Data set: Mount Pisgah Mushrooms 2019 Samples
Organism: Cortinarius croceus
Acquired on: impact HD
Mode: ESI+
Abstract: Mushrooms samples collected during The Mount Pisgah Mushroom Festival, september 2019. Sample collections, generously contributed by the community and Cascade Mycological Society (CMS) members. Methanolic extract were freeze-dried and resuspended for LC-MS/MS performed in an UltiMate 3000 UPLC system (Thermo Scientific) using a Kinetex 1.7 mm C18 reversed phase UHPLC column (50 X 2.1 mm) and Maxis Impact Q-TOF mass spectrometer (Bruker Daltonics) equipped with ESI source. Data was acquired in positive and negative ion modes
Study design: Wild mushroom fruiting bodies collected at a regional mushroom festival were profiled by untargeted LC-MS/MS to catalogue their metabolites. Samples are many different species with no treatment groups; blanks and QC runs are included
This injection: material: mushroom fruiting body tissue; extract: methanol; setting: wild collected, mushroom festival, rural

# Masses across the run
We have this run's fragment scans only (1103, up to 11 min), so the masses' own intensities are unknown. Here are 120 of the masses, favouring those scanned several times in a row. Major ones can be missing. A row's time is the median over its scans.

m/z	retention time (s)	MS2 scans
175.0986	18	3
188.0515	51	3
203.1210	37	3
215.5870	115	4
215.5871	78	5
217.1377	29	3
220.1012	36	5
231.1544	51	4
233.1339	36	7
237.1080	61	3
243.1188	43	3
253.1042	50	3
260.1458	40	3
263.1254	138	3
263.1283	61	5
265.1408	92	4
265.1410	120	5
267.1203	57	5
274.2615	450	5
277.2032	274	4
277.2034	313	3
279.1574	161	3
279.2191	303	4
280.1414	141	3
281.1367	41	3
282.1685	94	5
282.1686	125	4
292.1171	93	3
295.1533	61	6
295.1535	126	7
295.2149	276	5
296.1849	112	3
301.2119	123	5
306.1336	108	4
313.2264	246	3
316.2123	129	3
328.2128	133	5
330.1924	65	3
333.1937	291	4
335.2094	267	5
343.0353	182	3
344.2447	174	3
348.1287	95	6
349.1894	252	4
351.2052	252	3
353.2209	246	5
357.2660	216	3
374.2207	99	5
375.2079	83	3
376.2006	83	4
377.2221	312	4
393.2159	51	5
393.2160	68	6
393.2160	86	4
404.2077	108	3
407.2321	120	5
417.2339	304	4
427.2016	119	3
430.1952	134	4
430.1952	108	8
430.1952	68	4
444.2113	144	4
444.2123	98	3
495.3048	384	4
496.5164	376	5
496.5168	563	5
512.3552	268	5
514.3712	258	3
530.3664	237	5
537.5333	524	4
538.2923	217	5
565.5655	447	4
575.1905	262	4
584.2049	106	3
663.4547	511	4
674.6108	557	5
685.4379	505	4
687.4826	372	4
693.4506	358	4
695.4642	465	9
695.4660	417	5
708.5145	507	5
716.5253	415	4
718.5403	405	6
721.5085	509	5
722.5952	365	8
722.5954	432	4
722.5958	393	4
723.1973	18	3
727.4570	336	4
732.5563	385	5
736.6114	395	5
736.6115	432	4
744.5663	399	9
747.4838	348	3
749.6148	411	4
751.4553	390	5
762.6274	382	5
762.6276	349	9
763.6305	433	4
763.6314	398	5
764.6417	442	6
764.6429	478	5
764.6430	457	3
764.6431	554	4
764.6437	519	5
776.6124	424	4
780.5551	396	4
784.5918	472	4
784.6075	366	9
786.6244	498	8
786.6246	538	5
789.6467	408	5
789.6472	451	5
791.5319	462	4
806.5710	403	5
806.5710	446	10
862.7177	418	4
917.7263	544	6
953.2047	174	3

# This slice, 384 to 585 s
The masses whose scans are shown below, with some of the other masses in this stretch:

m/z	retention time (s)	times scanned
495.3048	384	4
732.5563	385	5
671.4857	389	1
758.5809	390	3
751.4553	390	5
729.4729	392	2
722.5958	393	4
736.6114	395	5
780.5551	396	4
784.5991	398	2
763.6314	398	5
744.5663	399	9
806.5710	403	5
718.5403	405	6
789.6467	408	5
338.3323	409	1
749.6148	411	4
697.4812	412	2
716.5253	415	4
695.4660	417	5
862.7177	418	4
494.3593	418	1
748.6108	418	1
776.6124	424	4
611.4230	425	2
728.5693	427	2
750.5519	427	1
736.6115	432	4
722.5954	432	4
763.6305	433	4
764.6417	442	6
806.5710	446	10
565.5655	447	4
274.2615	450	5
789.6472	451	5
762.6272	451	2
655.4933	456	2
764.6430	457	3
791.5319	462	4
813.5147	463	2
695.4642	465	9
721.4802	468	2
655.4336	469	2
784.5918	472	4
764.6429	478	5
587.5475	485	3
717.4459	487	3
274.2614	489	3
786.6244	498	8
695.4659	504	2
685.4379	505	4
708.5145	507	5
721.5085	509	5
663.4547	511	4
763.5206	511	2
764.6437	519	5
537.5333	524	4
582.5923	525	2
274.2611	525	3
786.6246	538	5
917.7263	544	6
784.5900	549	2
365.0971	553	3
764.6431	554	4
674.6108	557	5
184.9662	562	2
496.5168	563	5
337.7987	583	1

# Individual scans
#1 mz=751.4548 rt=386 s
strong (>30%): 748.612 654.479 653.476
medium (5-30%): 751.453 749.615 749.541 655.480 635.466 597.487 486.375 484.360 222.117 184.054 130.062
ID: Ion formula probably C39H69NaO10P+. Another ion of the same compound would help confirm this.

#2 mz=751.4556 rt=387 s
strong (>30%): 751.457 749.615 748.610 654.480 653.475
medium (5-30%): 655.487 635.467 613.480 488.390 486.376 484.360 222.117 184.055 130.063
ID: Ion formula probably C39H69NaO10P+. Another ion of the same compound would help confirm this.

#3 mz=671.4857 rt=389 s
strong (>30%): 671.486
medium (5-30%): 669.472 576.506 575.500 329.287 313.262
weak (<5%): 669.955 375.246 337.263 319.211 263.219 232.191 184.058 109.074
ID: No annotation.

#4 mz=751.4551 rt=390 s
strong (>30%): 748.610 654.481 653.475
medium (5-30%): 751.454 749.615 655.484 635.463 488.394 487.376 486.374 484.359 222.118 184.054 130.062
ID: Ion formula probably C39H69NaO10P+. Another ion of the same compound would help confirm this.
Peak assignments: 653.475 C39H66NaO6+ | 751.454 precursor

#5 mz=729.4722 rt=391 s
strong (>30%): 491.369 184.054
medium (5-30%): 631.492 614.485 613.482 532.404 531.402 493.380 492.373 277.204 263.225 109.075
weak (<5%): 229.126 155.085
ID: Ion formula probably C39H70O10P+. Another ion of the same compound would help confirm this. Much of the strong signal is not assigned to this ion.

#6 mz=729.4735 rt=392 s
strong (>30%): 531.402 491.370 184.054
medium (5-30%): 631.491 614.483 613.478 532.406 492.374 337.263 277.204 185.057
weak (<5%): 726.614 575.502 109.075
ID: Ion formula probably C39H70O10P+. Another ion of the same compound would help confirm this.

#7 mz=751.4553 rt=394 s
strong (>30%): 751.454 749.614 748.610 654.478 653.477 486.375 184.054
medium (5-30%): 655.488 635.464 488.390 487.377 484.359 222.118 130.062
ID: Ion formula probably C39H69NaO10P+. Another ion of the same compound would help confirm this.

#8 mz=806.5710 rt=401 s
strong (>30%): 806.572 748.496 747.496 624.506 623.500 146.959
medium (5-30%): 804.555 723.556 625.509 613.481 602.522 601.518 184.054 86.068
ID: Ion formula probably C46H81NO8P+.

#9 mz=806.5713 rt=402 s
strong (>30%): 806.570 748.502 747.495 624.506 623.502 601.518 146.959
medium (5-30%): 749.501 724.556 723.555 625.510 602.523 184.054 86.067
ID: Ion formula probably C46H81NO8P+.
Peak assignments: 601.518 C39H69O4+ | 747.495 C43H72O8P+ | 748.502 C43H73O8P+• | 806.570 precursor

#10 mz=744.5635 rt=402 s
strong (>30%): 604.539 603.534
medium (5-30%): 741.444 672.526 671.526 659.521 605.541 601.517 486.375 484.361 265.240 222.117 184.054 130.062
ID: Ion formula probably C41H78NO10+. The call may need more than this one scan.
Possible structures for C41H77NO10 [M+H]+ (probability): CCCCCCCCCCCCC(O)C(=O)NC(COC1OC(C(=O)O)C(O)C(O)C1O)C(O)CCCCCCCCCC1CC1CCCCCC (21%) | none of these (79%)
Peak assignments: 484.361 C27H50NO6+ | 601.517 C39H69O4+ | 603.534 C39H71O4+

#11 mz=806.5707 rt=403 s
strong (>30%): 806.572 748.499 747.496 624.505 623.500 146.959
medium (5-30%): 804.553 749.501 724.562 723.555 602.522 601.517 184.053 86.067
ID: Ion formula probably C46H81NO8P+.
Peak assignments: 601.517 C39H69O4+ | 724.562 C42H79NO6P+ | 747.496 C43H72O8P+ | 806.572 precursor

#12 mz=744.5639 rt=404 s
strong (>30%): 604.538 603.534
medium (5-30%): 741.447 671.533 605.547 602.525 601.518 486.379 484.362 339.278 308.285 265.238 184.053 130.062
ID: Ion formula probably C41H78NO10+. The call may need more than this one scan.
Possible structures for C41H77NO10 [M+H]+ (probability): CCCCCCCCCCCCC(O)C(=O)NC(COC1OC(C(=O)O)C(O)C(O)C1O)C(O)CCCCCCCCCC1CC1CCCCCC (17%) | none of these (83%)
Peak assignments: 484.362 C27H50NO6+ | 486.379 C27H52NO6+ | 601.518 C39H69O4+ | 603.534 C39H71O4+

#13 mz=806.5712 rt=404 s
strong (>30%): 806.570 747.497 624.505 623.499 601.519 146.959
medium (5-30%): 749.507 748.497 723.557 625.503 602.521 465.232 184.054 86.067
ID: Ion formula probably C46H81NO8P+.
Peak assignments: 601.519 C39H69O4+ | 623.499 C34H72O7P+ | 747.497 C43H72O8P+ | 806.570 precursor

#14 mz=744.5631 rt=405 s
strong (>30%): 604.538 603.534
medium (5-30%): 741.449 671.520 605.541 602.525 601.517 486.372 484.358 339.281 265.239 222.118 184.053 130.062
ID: Ion formula probably C41H78NO10+. The call may need more than this one scan.
Possible structures for C41H77NO10 [M+H]+ (probability): CCCCCCCCCCCCC(O)C(=O)NC(COC1OC(C(=O)O)C(O)C(O)C1O)C(O)CCCCCCCCCC1CC1CCCCCC (17%) | none of these (83%)
Peak assignments: 601.517 C39H69O4+ | 603.534 C39H71O4+

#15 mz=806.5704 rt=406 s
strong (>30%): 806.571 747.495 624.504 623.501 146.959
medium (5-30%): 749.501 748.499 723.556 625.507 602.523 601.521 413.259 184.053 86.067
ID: Ion formula probably C46H81NO8P+.
Peak assignments: 601.521 C39H69O4+ | 747.495 C43H72O8P+ | 806.571 precursor

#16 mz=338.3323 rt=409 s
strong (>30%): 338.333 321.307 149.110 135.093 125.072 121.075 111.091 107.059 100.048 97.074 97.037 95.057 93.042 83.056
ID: Low-mass fragments fit 125.072 C6H9N2O+, 121.075 C7H9N2+, 111.091 C6H11N2+.

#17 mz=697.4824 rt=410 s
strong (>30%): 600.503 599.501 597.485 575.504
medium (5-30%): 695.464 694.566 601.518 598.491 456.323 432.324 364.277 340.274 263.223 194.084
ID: C39H70O8P+; most likely C39H69O8P as [M+H]+. No structure assigned. Class: Glycerophospholipids.
Peak assignments: 263.223 C14H31O4+ | 364.277 C26H36O+• | 432.324 C27H44O4+• | 575.504 C37H67O4+ | 597.485 C39H65O4+ | 599.501 C39H67O4+ | 601.518 C39H69O4+

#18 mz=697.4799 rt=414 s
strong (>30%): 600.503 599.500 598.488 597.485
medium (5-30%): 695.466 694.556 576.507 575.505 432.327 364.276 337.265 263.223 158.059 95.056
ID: C39H70O8P+; most likely C39H69O8P as [M+H]+. No structure assigned.

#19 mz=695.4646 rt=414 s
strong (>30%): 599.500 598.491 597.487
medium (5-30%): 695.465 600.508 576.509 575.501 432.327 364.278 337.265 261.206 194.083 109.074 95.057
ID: C37H69NaO8P+; most likely C37H69O8P as [M+Na]+. No structure assigned. Class: Glycerophospholipids. This scan alone may not settle the call.
Peak assignments: 261.206 C14H29O4+ | 364.278 C26H36O+• | 575.501 C35H68NaO4+ | 597.487 C37H66NaO4+ | 599.500 C37H68NaO4+ | 695.465 precursor

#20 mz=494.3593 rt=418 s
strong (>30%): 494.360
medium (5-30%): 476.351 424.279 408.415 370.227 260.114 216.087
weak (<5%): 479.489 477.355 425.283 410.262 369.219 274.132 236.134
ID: Ranked ion formulas (unconfirmed): C27H48N3O5+ 0.33.

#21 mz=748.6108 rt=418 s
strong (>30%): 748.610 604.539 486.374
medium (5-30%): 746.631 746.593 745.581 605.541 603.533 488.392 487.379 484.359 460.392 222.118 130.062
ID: No annotation.

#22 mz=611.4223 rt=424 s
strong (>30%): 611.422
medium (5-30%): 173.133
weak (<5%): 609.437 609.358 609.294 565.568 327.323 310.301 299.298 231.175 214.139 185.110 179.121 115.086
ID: Low-mass fragments fit 173.133 C13H17+, 115.086 C5H11N2O+.

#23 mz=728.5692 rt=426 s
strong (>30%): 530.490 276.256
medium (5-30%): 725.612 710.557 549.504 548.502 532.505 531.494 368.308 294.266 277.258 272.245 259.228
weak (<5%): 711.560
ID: Ion formula probably C41H78NO9+. This scan alone may not settle the call.

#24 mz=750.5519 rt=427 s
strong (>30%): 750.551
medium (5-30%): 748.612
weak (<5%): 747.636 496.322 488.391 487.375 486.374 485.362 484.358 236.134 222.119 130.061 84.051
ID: Ion formula probably C43H76NO9+. This scan alone may not settle the call.

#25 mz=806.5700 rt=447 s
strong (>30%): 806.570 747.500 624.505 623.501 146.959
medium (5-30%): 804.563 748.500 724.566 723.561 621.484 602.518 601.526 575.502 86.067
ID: Ion formula probably C46H81NO8P+.

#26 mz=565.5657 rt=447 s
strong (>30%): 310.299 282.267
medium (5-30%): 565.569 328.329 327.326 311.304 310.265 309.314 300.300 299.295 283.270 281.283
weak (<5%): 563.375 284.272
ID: Ranked ion formulas (unconfirmed): C36H73N2O2+ 0.12.

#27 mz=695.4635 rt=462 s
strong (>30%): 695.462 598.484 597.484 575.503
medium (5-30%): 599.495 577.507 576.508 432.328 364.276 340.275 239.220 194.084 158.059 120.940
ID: Likely the lipid PA 34:2 (C37H69O8P, [M+Na]+).
Peak assignments: 364.276 C26H36O+• | 575.503 C35H68NaO4+ | 597.484 C37H66NaO4+ | 695.462 precursor

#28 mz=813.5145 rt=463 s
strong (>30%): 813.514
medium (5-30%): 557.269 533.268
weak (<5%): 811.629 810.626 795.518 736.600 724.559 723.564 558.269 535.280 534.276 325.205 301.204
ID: Ion formula probably C45H74NaO11+. This scan alone may not settle the call.

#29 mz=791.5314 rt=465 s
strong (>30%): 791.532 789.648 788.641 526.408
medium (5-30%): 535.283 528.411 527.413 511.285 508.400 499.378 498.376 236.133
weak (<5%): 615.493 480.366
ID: Ion formula probably C45H75O11+. Another ion of the same compound would help confirm this.

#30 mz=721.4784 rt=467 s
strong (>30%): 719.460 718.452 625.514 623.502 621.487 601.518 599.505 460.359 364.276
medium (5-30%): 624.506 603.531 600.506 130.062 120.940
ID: Composition C39H71NaO8P+; not identified further.

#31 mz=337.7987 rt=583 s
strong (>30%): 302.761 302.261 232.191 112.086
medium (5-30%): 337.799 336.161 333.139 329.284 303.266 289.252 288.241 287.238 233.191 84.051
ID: Precursor loses H2O + NH3 to 302.761. Low-mass fragments fit 112.086 C5H10N3+.

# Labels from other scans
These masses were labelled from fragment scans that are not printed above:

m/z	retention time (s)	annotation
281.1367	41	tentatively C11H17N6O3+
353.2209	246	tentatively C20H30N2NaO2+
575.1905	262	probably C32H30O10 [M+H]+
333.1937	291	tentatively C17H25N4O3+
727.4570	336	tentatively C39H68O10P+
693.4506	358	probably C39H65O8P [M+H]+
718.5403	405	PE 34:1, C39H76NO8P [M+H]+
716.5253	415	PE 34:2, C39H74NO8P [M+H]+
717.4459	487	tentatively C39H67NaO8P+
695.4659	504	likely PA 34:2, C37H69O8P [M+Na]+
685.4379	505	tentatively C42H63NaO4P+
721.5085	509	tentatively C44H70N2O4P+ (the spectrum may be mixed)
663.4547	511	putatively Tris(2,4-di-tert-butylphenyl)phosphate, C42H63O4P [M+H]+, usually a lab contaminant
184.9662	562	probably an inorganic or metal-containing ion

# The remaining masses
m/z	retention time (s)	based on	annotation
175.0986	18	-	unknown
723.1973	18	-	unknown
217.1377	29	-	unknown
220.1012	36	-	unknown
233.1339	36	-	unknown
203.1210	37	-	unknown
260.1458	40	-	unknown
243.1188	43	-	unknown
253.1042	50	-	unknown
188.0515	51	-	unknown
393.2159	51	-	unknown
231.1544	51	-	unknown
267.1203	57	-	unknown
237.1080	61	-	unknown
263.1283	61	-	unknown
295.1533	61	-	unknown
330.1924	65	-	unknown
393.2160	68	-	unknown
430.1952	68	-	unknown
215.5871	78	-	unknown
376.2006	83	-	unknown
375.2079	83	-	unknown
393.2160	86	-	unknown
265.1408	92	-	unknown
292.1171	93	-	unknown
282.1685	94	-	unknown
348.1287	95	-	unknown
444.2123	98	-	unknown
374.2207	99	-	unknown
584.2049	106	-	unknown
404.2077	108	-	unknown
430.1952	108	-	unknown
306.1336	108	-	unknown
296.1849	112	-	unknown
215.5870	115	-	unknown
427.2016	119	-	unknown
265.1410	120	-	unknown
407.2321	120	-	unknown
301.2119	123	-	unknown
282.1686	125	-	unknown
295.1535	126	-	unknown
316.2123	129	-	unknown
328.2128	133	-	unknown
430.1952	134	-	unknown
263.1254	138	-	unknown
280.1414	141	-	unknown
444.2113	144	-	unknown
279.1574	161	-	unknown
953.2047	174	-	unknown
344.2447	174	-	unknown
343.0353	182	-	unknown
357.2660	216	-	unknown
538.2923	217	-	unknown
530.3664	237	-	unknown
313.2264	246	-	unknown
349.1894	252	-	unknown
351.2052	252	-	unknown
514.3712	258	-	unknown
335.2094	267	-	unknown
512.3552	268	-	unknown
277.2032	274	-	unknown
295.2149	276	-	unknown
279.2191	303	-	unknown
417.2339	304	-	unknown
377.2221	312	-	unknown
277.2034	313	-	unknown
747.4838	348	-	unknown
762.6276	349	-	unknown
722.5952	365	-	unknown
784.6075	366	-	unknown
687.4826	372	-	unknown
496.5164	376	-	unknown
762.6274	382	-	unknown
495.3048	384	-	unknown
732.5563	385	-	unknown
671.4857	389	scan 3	unknown
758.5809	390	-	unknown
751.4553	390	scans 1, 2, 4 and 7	tentatively C39H69NaO10P+
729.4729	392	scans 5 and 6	tentatively C39H70O10P+ (the spectrum may be mixed)
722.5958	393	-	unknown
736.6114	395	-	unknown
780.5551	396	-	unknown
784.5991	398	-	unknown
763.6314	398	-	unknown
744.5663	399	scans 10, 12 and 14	tentatively C41H78NO10+
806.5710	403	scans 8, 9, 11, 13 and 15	tentatively C46H81NO8P+
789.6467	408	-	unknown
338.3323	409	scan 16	unknown
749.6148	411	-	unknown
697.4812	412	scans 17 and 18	probably C39H69O8P [M+H]+
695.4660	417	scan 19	probably C37H69O8P [M+Na]+
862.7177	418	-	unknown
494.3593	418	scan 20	unknown
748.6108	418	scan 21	unknown
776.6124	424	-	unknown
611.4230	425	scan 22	unknown
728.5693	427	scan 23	tentatively C41H78NO9+
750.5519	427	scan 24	tentatively C43H76NO9+
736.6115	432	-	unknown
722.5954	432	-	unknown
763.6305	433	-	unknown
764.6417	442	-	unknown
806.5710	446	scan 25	tentatively C46H81NO8P+
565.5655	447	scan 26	unknown
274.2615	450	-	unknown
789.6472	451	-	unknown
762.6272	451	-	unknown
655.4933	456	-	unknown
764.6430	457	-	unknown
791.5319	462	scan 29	tentatively C45H75O11+
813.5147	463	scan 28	tentatively C45H74NaO11+
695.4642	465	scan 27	likely PA 34:2, C37H69O8P [M+Na]+
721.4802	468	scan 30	probably C39H71NaO8P+
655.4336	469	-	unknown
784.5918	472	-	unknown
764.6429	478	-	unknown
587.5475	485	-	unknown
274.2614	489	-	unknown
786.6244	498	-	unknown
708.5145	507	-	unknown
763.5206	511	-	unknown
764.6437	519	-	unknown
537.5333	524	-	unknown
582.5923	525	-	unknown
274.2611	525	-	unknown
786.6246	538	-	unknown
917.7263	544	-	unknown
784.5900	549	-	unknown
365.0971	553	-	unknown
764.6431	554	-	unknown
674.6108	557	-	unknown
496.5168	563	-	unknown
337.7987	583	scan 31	unknown